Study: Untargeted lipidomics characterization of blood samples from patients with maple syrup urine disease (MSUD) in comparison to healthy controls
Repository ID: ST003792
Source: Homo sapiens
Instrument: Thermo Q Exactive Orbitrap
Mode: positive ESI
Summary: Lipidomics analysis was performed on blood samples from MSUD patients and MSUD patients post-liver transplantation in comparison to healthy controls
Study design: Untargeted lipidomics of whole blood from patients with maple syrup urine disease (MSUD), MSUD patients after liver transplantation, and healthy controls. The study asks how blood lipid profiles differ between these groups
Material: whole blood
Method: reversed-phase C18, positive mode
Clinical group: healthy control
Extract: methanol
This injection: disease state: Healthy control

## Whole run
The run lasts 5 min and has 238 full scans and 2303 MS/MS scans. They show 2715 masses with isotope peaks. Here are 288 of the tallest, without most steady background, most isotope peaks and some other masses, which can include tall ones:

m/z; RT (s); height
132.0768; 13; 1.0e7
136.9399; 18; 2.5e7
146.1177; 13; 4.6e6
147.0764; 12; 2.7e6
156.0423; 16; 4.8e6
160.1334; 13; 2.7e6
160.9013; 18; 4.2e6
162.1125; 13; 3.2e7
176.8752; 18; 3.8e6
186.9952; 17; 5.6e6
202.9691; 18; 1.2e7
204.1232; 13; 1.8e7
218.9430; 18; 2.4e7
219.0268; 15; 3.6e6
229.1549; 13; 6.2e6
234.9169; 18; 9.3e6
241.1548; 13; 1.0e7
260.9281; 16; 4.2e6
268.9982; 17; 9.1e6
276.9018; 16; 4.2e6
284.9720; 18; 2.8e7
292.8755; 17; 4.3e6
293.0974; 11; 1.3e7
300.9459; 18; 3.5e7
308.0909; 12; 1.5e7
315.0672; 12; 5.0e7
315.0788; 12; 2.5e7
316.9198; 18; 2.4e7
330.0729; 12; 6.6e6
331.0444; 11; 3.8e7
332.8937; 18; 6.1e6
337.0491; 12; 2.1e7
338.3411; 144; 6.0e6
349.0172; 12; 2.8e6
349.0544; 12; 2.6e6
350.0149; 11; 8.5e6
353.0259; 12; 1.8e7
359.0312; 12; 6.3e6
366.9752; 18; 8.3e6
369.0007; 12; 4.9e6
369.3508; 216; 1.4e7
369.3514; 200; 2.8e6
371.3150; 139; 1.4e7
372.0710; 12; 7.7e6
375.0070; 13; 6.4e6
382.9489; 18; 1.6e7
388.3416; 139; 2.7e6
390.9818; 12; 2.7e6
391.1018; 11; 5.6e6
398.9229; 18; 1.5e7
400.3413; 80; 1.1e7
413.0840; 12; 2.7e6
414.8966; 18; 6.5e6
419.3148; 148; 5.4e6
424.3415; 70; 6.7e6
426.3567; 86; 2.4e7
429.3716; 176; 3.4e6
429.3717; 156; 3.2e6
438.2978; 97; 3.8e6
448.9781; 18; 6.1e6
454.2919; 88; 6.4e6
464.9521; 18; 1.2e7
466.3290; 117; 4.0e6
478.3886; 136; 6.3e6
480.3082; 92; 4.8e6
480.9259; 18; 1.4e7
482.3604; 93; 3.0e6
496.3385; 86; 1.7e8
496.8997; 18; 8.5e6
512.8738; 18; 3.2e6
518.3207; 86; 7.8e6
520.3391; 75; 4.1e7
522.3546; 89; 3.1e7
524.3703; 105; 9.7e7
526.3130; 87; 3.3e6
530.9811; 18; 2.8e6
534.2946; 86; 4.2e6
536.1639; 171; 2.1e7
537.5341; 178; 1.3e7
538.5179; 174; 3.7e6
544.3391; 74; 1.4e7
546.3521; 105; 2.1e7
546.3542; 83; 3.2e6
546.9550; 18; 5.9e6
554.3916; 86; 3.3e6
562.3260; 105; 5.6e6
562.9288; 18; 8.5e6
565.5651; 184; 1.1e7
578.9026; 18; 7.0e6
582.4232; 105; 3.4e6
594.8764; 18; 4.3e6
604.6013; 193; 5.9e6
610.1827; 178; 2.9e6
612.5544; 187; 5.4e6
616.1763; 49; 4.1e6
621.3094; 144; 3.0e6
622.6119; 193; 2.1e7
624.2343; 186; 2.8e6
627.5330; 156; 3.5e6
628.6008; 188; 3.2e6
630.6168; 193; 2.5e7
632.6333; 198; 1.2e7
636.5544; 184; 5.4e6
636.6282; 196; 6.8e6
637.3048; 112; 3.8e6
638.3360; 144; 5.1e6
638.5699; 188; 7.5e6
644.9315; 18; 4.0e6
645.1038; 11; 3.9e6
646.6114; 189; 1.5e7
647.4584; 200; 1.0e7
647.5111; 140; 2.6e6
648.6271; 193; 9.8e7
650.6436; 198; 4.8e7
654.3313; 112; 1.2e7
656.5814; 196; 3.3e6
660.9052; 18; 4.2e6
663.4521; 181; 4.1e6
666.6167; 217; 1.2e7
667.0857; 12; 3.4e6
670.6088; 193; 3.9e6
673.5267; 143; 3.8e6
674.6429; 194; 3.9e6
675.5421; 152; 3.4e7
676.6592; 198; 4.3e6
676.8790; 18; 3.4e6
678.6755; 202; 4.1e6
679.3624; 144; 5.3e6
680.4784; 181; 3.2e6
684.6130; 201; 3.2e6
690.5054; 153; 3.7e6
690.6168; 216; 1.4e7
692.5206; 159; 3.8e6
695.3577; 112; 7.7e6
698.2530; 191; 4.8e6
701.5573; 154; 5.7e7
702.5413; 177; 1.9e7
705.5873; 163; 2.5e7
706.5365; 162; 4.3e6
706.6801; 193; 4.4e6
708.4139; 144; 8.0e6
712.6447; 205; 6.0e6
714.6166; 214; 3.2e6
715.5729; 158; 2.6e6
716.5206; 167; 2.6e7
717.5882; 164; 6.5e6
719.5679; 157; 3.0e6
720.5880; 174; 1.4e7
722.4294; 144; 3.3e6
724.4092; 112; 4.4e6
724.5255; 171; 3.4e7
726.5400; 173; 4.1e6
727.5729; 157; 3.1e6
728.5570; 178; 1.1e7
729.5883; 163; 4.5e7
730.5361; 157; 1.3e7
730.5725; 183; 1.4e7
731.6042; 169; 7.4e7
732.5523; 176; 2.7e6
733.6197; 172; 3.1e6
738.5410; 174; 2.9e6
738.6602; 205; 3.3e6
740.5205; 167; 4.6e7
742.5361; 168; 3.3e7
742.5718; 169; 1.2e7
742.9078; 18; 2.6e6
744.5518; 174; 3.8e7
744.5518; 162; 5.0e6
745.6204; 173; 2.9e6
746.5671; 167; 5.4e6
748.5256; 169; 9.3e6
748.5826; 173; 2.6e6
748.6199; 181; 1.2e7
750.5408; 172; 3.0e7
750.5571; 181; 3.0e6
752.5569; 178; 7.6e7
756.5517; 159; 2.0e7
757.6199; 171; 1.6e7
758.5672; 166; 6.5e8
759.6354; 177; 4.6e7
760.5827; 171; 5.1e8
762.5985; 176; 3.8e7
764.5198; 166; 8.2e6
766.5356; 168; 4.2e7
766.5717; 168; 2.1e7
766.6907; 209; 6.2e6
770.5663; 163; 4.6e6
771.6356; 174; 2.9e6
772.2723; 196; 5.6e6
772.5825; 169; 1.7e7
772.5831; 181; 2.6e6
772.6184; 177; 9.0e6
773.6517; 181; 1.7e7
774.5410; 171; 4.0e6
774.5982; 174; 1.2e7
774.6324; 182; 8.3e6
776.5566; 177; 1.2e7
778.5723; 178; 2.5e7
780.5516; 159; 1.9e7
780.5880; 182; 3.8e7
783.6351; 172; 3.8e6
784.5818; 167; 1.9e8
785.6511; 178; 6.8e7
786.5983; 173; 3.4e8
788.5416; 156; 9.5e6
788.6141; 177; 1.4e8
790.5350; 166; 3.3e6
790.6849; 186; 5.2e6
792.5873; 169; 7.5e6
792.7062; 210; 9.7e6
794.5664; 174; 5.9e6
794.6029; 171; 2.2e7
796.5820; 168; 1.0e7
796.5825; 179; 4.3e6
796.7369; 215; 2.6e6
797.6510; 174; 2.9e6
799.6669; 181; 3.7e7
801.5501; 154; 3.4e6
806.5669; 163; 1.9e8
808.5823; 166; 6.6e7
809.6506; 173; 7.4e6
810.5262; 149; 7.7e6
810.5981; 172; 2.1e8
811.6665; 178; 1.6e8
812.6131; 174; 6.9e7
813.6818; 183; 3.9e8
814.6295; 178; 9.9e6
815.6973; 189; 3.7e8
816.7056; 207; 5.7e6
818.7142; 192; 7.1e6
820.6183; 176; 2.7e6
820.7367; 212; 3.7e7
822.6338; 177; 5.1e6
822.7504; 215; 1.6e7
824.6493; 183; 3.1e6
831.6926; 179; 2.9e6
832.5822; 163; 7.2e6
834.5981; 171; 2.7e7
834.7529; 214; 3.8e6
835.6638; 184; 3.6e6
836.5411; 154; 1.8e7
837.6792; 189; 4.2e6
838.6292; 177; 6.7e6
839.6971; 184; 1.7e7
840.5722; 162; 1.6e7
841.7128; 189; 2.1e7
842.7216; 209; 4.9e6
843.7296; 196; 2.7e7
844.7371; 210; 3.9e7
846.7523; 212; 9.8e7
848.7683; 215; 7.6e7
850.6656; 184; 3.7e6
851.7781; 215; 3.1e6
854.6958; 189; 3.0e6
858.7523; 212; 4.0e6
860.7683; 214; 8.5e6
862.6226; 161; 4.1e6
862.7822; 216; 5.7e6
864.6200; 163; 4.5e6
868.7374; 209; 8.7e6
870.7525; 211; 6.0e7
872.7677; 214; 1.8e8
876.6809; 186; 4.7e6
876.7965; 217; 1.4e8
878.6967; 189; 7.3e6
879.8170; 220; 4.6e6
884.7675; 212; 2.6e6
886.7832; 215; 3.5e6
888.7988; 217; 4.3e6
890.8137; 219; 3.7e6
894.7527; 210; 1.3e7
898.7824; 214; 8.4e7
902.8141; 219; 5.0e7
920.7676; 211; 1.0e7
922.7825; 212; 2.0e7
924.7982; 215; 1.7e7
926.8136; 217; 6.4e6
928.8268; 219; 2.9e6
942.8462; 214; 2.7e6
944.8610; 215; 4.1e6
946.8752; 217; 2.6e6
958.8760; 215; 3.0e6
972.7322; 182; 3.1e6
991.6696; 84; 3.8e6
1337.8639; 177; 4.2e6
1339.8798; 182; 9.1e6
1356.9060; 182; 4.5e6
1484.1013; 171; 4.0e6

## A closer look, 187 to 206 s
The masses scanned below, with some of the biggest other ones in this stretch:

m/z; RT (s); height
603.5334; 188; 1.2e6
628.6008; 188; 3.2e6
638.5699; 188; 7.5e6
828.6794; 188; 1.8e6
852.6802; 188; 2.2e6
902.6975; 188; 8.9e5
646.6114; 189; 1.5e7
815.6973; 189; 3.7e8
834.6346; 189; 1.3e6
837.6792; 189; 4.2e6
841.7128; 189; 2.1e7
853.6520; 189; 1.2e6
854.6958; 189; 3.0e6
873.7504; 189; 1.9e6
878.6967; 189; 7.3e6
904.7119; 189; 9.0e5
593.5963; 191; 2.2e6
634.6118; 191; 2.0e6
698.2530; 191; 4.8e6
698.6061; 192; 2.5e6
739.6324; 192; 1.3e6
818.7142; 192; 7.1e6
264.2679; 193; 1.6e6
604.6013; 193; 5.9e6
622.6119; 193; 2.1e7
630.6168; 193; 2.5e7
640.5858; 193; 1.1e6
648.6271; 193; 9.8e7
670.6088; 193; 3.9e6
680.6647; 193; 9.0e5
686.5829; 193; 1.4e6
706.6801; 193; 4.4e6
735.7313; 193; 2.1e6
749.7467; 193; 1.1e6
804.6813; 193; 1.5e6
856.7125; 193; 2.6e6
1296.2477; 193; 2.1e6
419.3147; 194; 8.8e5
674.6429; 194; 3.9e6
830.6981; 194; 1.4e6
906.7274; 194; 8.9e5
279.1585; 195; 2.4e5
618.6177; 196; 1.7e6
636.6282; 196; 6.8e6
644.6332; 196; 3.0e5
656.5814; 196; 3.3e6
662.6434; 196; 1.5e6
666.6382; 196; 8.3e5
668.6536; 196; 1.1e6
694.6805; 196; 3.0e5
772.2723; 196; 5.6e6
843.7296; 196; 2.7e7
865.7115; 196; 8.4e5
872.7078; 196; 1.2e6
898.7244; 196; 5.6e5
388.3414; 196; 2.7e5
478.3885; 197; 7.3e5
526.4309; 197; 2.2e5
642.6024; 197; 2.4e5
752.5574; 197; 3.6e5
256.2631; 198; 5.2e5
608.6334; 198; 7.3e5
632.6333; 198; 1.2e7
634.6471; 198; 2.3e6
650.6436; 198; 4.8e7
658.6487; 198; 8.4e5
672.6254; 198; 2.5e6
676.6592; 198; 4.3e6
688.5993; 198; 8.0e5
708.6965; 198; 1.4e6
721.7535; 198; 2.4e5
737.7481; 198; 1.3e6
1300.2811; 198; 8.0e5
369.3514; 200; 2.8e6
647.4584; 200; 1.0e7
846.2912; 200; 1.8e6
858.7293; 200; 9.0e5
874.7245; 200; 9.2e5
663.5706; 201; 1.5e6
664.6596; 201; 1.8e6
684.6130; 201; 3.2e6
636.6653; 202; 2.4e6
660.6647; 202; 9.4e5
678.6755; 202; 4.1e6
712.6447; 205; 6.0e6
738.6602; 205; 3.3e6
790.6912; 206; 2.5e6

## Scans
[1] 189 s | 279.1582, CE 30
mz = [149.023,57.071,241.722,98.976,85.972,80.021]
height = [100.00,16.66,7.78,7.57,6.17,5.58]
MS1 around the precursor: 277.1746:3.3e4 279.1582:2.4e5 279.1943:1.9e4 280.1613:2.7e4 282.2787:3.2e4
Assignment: Likely formula C16H22O4 ([M+H]+, ion C16H23O4+). (p = 0.96). Likely class: Benzene and substituted derivatives.
Fragment ions: 149.023: C8H5O3+; 57.071: C4H9+

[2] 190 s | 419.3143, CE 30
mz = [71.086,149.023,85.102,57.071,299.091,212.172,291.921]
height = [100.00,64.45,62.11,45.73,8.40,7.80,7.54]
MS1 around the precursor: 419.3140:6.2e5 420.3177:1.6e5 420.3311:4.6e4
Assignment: Unassigned.

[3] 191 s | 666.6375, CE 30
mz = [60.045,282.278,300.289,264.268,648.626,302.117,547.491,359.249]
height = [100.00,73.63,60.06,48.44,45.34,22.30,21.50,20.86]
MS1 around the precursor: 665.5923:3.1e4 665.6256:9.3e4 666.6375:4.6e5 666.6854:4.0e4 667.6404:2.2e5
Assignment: Ion formula C42H84NO4+; adduct and structure open. This ion alone may not settle the call.

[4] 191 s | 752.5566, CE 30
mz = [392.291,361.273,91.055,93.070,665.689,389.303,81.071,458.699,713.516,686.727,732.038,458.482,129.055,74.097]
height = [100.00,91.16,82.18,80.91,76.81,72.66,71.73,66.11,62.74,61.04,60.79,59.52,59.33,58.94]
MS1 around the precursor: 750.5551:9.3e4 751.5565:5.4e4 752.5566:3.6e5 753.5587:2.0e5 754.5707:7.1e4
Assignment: Ion formula probably C43H79NO7P+.

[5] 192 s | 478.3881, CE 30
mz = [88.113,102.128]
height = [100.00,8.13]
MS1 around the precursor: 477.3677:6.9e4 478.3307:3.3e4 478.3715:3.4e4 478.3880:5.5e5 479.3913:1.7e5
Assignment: Ion formula C29H52NO4+; adduct and structure open. (p = 0.90). Likely class: Steroids and steroid derivatives.
Fragment ions: 102.128: C6H16N+; 88.113: C5H14N+

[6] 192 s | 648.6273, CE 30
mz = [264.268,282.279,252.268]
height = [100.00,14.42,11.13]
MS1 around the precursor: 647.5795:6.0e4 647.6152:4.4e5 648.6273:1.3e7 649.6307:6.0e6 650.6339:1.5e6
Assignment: Cer 18:1;O2/24:1, C42H81NO3, [M+H]+; ceramide by its class-specific fragments. Double-bond positions are not determined.

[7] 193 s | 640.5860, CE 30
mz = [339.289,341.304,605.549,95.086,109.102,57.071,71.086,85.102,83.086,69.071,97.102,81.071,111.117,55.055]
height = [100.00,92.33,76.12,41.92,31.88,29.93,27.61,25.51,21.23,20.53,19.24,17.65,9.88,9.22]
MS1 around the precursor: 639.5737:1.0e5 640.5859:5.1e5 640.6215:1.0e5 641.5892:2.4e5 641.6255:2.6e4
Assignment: The fragments point to diacylglycerol: DG 18:0_18:1, C39H74O5, [M+NH4]+.
Fragment ions: 339.289: C21H39O3+; 111.117: C8H15+; 109.102: C8H13+; 97.102: C7H13+; 95.086: C7H11+; 85.102: C6H13+; 83.086: C6H11+; 81.071: C6H9+; 71.086: C5H11+; 69.071: C5H9+; 57.071: C4H9+; 55.055: C4H7+

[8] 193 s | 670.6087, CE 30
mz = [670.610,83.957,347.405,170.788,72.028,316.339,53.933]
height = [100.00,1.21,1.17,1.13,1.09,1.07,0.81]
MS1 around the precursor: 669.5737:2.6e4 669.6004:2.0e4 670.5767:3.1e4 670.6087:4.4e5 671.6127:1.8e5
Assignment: Elutes with scan 6, and the two masses fit one molecule, C42H81NO3, as [M+H]+ there and [M+Na]+ here. That would make the ion C42H81NNaO3+.

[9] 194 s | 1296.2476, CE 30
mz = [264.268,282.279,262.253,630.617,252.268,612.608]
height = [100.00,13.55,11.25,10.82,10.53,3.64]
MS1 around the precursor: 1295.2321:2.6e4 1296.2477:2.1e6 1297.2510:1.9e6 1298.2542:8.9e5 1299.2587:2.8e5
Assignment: Elutes with scan 6, and the two masses fit one molecule, C42H81NO3, as [M+H]+ there and [2M+H]+ here. So this ion is probably C84H163N2O6+.

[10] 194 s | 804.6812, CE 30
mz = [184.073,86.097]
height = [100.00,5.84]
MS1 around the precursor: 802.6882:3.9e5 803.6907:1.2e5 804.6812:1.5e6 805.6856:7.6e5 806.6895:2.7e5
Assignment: Ion formula probably C46H95NO7P+. (p = 0.89).
Fragment ions: 86.097: C5H12N+

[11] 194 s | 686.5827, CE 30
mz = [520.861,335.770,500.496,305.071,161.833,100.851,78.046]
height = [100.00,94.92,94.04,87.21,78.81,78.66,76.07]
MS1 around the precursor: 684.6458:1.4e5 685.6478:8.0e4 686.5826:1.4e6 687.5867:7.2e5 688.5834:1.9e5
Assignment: Appears at about the same time as scan 6, and the two masses fit one molecule, C42H81NO3, as [M+H]+ there and [M+K]+ here. That would make the ion C42H81KNO3+.

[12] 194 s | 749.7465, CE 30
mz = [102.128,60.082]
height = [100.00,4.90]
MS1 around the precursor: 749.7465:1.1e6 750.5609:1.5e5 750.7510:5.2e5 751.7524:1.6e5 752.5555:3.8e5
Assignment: Formula candidates: C48H97N2O3+, score 0.34.

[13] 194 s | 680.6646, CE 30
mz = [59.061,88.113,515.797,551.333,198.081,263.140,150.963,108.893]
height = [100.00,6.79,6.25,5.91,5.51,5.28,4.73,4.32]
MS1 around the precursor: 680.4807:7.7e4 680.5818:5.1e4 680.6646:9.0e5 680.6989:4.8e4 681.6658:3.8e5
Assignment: Formula candidates: C42H86N3O3+, score 0.59. If right, neutral C42H85N3O3, [M+H]+. Assuming C42H86N3O3+: fragments: 88.113 C5H14N+, 59.061 C2H7N2+.

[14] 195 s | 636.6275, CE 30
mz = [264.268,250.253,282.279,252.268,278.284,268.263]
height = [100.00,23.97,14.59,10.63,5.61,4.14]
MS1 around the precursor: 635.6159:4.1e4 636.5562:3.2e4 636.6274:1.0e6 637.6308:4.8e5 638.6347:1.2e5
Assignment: The fragments point to ceramide: Cer 18:1;O2/23:0, C41H81NO3, [M+H]+.
Fragment ions: 268.263: C17H34NO+

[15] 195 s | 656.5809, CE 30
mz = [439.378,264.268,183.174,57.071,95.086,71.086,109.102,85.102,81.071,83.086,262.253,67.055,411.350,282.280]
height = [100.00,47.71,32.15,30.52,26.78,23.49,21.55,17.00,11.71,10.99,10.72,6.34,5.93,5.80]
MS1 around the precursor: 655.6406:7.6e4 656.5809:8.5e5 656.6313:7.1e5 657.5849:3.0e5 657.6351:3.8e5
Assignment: [M+NH4]+ of TG 36:0, C39H74O6 (rule-based lipid annotation).
Fragment ions: 411.350: C25H47O4+; 282.280: C18H36NO+; 183.174: C12H23O+; 109.102: C8H13+; 95.086: C7H11+; 85.102: C6H13+; 83.086: C6H11+; 81.071: C6H9+; 71.086: C5H11+; 67.055: C5H7+; 57.071: C4H9+

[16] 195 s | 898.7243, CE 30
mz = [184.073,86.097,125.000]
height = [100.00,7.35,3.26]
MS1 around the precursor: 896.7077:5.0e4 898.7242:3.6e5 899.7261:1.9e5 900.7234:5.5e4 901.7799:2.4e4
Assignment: Level 3: PC 44:2 | C52H100NO8P | [M+H]+. Only the total of carbons and double bonds is known.
Fragment ions: 184.073: C5H15NO4P+; 86.097: C5H12N+

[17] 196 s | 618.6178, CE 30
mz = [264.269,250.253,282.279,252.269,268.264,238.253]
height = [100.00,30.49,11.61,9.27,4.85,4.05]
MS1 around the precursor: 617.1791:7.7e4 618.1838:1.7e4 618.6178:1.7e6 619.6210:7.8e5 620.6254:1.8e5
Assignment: Cer 41:1;O2, C41H81NO3, [M+H-H2O]+; ceramide by its class-specific fragments. Only the total of carbons and double bonds is known.
Fragment ions: 282.279: C18H36NO+; 268.264: C17H34NO+; 264.269: C18H34N+; 252.269: C17H34N+; 250.253: C17H32N+; 238.253: C16H32N+

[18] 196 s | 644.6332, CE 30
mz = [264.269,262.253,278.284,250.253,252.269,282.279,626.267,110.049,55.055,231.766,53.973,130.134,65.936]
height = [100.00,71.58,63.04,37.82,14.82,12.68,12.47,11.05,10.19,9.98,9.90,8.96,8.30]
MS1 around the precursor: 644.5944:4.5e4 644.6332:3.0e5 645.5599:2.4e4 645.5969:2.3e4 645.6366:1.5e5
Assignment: [M+H-H2O]+ of Cer 43:2;O2, C43H83NO3 (rule-based lipid annotation).
Fragment ions: 282.279: C18H36NO+; 264.269: C18H34N+; 252.269: C17H34N+; 55.055: C4H7+

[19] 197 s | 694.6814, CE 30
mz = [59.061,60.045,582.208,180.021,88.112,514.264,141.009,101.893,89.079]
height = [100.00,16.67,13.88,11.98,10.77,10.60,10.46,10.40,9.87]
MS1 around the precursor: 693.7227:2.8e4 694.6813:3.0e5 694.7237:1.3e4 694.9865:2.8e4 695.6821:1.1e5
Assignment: Formula candidates: C43H88N3O3+, score 0.61. If right, neutral C43H87N3O3, [M+H]+. Assuming C43H88N3O3+: assigned product ions: 88.112 C5H14N+, 60.045 C2H6NO+, 59.061 C2H7N2+.

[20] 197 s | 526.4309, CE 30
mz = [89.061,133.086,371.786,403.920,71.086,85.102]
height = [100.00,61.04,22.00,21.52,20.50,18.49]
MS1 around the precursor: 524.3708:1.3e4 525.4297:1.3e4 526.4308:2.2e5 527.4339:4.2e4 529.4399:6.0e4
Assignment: Likely formula C27H56O8 ([M+NH4]+, ion C27H60NO8+). (p = 0.94). Likely class: Organooxygen compounds.
Fragment ions: 85.102: C6H13+; 71.086: C5H11+
Structure candidates for C27H56O8 [M+NH4]+, most likely first: CCCCCCCCCCCCCOCCOCCOCCOCCOCCOCCOCCO (62%); CC(C)CCCCCCCCCCOCCOCCOCCOCCOCCOCCOCCO (4%); other (34%)

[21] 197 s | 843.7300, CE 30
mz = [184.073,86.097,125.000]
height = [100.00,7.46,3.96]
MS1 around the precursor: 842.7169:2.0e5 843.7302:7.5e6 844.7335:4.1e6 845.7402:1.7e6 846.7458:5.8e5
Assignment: Level 3: SM 44:1;O2 | C49H99N2O6P | [M+H]+. Only the total of carbons and double bonds is known.
Fragment ions: 184.073: C5H15NO4P+; 86.097: C5H12N+

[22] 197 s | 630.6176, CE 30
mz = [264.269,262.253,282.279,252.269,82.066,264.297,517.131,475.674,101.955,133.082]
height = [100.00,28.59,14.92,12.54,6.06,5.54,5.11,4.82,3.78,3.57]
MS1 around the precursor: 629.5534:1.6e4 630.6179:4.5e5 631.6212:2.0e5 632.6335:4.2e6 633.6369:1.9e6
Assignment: Fragments are those of a ceramide. Mass fits Cer 18:1;O2/24:1, C42H81NO3, as [M+H-H2O]+.
Fragment ions: 282.279: C18H36NO+; 264.269: C18H34N+; 262.253: C18H32N+; 252.269: C17H34N+; 82.066: C5H8N+

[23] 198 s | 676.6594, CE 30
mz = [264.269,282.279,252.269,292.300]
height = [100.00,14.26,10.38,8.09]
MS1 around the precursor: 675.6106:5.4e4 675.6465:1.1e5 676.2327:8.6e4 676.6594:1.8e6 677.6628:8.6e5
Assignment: Cer 18:1;O2/26:1, C44H85NO3, [M+H]+; ceramide by its class-specific fragments.
Fragment ions: 292.300: C20H38N+; 264.269: C18H34N+; 252.269: C17H34N+

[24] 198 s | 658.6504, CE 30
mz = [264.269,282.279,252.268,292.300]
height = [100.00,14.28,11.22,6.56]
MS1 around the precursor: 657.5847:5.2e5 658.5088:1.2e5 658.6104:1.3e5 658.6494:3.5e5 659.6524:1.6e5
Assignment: Elutes with scan 23, and the two masses fit one molecule, C44H85NO3, as [M+H]+ there and [M+H-H2O]+ here. Cer 18:1;O2/26:1, C44H85NO3, [M+H-H2O]+; ceramide by its class-specific fragments. Double-bond positions are not determined.
Fragment ions: 292.300: C20H38N+; 282.279: C18H36NO+; 264.269: C18H34N+

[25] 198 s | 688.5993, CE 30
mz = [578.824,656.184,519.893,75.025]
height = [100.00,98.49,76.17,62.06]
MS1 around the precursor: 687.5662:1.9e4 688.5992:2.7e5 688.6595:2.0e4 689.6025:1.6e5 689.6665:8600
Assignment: Ion formula C42H83KNO3+; adduct and structure open. This ion alone may not settle the call. Some main peaks are unassigned, so the spectrum may be mixed.

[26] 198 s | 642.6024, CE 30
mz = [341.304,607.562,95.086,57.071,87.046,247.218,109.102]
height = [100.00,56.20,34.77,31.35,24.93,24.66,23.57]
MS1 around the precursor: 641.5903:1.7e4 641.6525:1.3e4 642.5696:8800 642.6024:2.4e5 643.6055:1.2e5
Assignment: Ion formula C39H80NO5+; adduct and structure open.

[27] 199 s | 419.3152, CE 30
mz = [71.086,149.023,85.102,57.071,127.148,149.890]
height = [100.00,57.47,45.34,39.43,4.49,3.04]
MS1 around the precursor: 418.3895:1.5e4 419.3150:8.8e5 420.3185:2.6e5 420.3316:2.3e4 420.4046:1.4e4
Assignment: Level 4: C26H42O4 | [M+H]+.
Fragment ions: 149.023: C8H5O3+; 127.148: C9H19+; 85.102: C6H13+; 71.086: C5H11+; 57.071: C4H9+

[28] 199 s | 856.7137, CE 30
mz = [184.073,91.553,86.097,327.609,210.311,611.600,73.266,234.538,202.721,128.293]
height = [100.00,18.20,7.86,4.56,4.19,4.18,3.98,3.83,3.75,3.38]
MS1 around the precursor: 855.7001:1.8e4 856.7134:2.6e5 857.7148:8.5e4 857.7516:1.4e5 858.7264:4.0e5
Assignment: Likely formula C50H98NO7P ([M+H]+, ion C50H99NO7P+). (p = 0.84). Likely class: Glycerophospholipids.
Fragment ions: 611.600: C39H79O4+; 184.073: C5H15NO4P+; 86.097: C5H12N+

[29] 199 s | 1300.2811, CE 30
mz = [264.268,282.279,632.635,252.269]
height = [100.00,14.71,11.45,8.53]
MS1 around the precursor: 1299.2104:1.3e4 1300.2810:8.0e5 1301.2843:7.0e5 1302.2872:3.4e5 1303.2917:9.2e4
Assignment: Ion formula C84H167N2O6+; adduct and structure open. This ion alone may not settle the call.

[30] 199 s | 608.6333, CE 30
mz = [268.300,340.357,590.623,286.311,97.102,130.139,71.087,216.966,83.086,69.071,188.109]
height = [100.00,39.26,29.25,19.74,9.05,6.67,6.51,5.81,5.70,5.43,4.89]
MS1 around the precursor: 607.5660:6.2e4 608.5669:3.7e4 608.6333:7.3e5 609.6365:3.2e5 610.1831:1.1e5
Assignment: Ion formula C40H82NO2+; adduct and structure open. A better scan would help confirm this.

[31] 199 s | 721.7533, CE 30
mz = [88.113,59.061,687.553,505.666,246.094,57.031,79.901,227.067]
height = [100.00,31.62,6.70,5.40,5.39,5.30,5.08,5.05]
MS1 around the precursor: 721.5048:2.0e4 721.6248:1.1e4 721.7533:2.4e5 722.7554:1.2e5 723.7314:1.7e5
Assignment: Formula candidates: C47H97N2O2+, score 0.57. Assuming C47H97N2O2+: peaks explained: 88.113 C5H14N+, 59.061 C2H7N2+.

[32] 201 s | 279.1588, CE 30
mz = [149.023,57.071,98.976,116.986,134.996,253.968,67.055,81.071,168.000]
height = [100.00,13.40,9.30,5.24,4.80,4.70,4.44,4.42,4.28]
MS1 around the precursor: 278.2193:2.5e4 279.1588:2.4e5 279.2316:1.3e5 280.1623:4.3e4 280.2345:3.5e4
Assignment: Likely formula C16H22O4 ([M+H]+, ion C16H23O4+). (p = 0.97). Likely class: Benzene and substituted derivatives.
Fragment ions: 149.023: C8H5O3+; 81.071: C6H9+; 67.055: C5H7+; 57.071: C4H9+

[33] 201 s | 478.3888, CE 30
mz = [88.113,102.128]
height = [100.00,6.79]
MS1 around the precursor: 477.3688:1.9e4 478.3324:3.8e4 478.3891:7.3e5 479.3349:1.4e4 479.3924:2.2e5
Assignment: Ion formula probably C29H52NO4+. (p = 0.88). Likely class: Steroids and steroid derivatives.
Fragment ions: 102.128: C6H16N+; 88.113: C5H14N+

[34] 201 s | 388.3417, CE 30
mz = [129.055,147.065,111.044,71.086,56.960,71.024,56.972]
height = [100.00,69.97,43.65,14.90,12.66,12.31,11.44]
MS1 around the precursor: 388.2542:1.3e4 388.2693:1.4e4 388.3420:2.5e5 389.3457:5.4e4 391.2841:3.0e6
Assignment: Ion formula C22H46NO4+; adduct and structure open. (p = 1.00). Likely class: Fatty Acyls.
Fragment ions: 147.065: C6H11O4+; 129.055: C6H9O3+; 111.044: C6H7O2+; 71.086: C5H11+

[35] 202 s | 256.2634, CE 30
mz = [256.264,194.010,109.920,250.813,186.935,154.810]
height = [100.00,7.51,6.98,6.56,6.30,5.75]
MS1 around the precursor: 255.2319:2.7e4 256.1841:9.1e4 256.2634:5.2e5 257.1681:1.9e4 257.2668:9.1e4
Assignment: Ion formula probably C16H34NO+.

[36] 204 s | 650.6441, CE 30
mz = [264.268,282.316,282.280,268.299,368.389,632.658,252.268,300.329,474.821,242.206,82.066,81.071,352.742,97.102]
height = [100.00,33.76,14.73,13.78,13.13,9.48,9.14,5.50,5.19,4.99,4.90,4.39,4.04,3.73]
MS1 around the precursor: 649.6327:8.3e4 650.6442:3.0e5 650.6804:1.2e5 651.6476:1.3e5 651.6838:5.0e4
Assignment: Comes out with scan 25, and the two masses fit one molecule, C42H83NO3, as [M+K]+ there and [M+H]+ here. Cer 18:1;O2/24:0, C42H83NO3, [M+H]+; ceramide by its class-specific fragments.
Fragment ions: 368.389: C24H50NO+; 300.329: C19H42NO+; 282.316: C19H40N+; 282.280: C18H36NO+; 82.066: C5H8N+; 81.071: C6H9+

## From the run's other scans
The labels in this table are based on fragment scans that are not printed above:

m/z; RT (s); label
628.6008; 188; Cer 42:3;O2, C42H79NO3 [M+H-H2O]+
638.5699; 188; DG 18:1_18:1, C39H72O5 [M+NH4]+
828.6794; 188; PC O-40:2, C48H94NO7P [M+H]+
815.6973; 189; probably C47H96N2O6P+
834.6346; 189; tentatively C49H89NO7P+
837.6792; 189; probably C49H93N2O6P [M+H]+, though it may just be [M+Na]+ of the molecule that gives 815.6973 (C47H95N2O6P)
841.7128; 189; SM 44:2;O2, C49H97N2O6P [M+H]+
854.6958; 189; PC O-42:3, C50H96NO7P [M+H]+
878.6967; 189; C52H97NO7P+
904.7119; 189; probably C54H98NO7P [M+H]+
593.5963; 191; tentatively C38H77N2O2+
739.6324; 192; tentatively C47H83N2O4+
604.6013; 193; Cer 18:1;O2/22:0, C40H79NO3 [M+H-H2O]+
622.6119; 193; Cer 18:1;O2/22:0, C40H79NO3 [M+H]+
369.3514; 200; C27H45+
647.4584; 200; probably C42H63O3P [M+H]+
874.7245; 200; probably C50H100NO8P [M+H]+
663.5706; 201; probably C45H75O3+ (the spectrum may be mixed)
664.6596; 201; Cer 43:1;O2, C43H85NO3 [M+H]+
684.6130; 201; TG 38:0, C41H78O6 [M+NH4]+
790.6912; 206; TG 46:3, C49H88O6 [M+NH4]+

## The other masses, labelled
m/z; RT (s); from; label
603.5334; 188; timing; probably [M+H-H2O]+ of the molecule that gives 638.5699 (DG 18:1_18:1)
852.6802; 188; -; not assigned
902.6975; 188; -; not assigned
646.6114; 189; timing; probably [M+H]+ of the molecule that gives 628.6008 (Cer 42:3;O2)
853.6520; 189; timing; probably [M+K]+ of the molecule that gives 815.6973 (C47H95N2O6P)
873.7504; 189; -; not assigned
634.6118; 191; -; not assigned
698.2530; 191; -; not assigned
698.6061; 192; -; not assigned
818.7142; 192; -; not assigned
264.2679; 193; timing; probably an in-source fragment of the molecule that gives 630.6168 (Cer 18:1;O2/24:1)
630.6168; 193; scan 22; Cer 18:1;O2/24:1, C42H81NO3 [M+H-H2O]+
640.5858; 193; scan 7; DG 18:0_18:1, C39H74O5 [M+NH4]+
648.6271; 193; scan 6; Cer 18:1;O2/24:1, C42H81NO3 [M+H]+
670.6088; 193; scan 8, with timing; probably [M+Na]+ of the molecule that gives 648.6271 (Cer 18:1;O2/24:1)
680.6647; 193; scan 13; not assigned
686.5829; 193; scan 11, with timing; probably [M+K]+ of the molecule that gives 648.6271 (Cer 18:1;O2/24:1)
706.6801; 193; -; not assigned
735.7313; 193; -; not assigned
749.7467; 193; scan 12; not assigned
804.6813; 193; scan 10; tentatively C46H95NO7P+
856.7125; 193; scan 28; probably C50H98NO7P [M+H]+
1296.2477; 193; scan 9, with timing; probably [2M+H]+ of the molecule that gives 648.6271 (Cer 18:1;O2/24:1)
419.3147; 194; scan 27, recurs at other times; probably C26H42O4 [M+H]+ (perhaps background, or a peak's tail)
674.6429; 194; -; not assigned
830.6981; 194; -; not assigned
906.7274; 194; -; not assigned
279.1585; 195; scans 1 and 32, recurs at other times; probably C16H22O4 [M+H]+ (perhaps background, or a peak's tail)
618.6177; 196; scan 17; Cer 41:1;O2, C41H81NO3 [M+H-H2O]+
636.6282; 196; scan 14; Cer 18:1;O2/23:0, C41H81NO3 [M+H]+
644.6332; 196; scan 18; Cer 43:2;O2, C43H83NO3 [M+H-H2O]+
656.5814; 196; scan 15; TG 36:0, C39H74O6 [M+NH4]+
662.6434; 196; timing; probably [M+H]+ of the molecule that gives 644.6332 (Cer 43:2;O2)
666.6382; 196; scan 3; probably C42H84NO4+
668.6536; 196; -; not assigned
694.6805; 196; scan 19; not assigned
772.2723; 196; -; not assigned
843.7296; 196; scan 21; SM 44:1;O2, C49H99N2O6P [M+H]+
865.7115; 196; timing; probably [M+Na]+ of the molecule that gives 843.7296 (SM 44:1;O2)
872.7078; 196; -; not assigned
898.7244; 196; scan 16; PC 44:2, C52H100NO8P [M+H]+
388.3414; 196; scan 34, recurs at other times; C22H46NO4+ (perhaps background, or a peak's tail)
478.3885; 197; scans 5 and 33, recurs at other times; C29H52NO4+ (perhaps background, or a peak's tail)
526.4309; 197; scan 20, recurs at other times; probably C27H56O8 [M+NH4]+ (perhaps background, or a peak's tail)
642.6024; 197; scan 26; probably C39H80NO5+
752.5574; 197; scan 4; tentatively C43H79NO7P+
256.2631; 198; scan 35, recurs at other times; tentatively C16H34NO+ (perhaps background, or a peak's tail)
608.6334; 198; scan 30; probably C40H82NO2+
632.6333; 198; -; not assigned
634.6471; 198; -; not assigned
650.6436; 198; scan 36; Cer 18:1;O2/24:0, C42H83NO3 [M+H]+
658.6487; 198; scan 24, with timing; probably [M+H-H2O]+ of the molecule that gives 676.6592 (Cer 18:1;O2/26:1)
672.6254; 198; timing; probably [M+Na]+ of the molecule that gives 650.6436 (Cer 18:1;O2/24:0)
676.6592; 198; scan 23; Cer 18:1;O2/26:1, C44H85NO3 [M+H]+
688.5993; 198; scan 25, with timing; probably [M+K]+ of the molecule that gives 650.6436 (Cer 18:1;O2/24:0)
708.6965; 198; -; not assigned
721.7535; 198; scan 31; not assigned
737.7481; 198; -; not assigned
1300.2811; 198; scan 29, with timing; probably [2M+H]+ of the molecule that gives 650.6436 (Cer 18:1;O2/24:0)
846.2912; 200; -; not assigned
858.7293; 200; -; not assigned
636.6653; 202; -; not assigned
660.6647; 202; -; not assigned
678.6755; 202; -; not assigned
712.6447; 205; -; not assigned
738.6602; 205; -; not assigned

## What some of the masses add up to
- At 188 s, 2 masses probably come from one molecule, DG 18:1_18:1 (C39H72O5): 638.5699 [M+NH4]+ and 603.5334 [M+H-H2O]+.
- At 188 s, 2 masses probably come from one molecule, Cer 42:3;O2 (C42H79NO3): 628.6008 [M+H-H2O]+ and 646.6114 [M+H]+.
- At 189 s, 2 masses probably come from one molecule, C47H95N2O6P: 815.6973 [M+H]+ and 853.6520 [M+K]+.
- At 193 s, 4 masses probably come from one molecule, Cer 18:1;O2/24:1 (C42H81NO3): 648.6271 [M+H]+, 670.6088 [M+Na]+, 686.5829 [M+K]+ and 1296.2477 [2M+H]+.
- At 193 s, 2 masses probably come from one molecule, Cer 18:1;O2/24:1 (C42H81NO3): 630.6168 [M+H-H2O]+ and 264.2679 fragment.
- At 196 s, 2 masses probably come from one molecule, SM 44:1;O2 (C49H99N2O6P): 843.7296 [M+H]+ and 865.7115 [M+Na]+.
- At 196 s, 2 masses probably come from one molecule, Cer 43:2;O2 (C43H83NO3): 644.6332 [M+H-H2O]+ and 662.6434 [M+H]+.
- At 198 s, 4 masses probably come from one molecule, Cer 18:1;O2/24:0 (C42H83NO3): 650.6436 [M+H]+, 672.6254 [M+Na]+, 688.5993 [M+K]+ and 1300.2811 [2M+H]+.
- At 198 s, 2 masses probably come from one molecule, Cer 18:1;O2/26:1 (C44H85NO3): 676.6592 [M+H]+ and 658.6487 [M+H-H2O]+.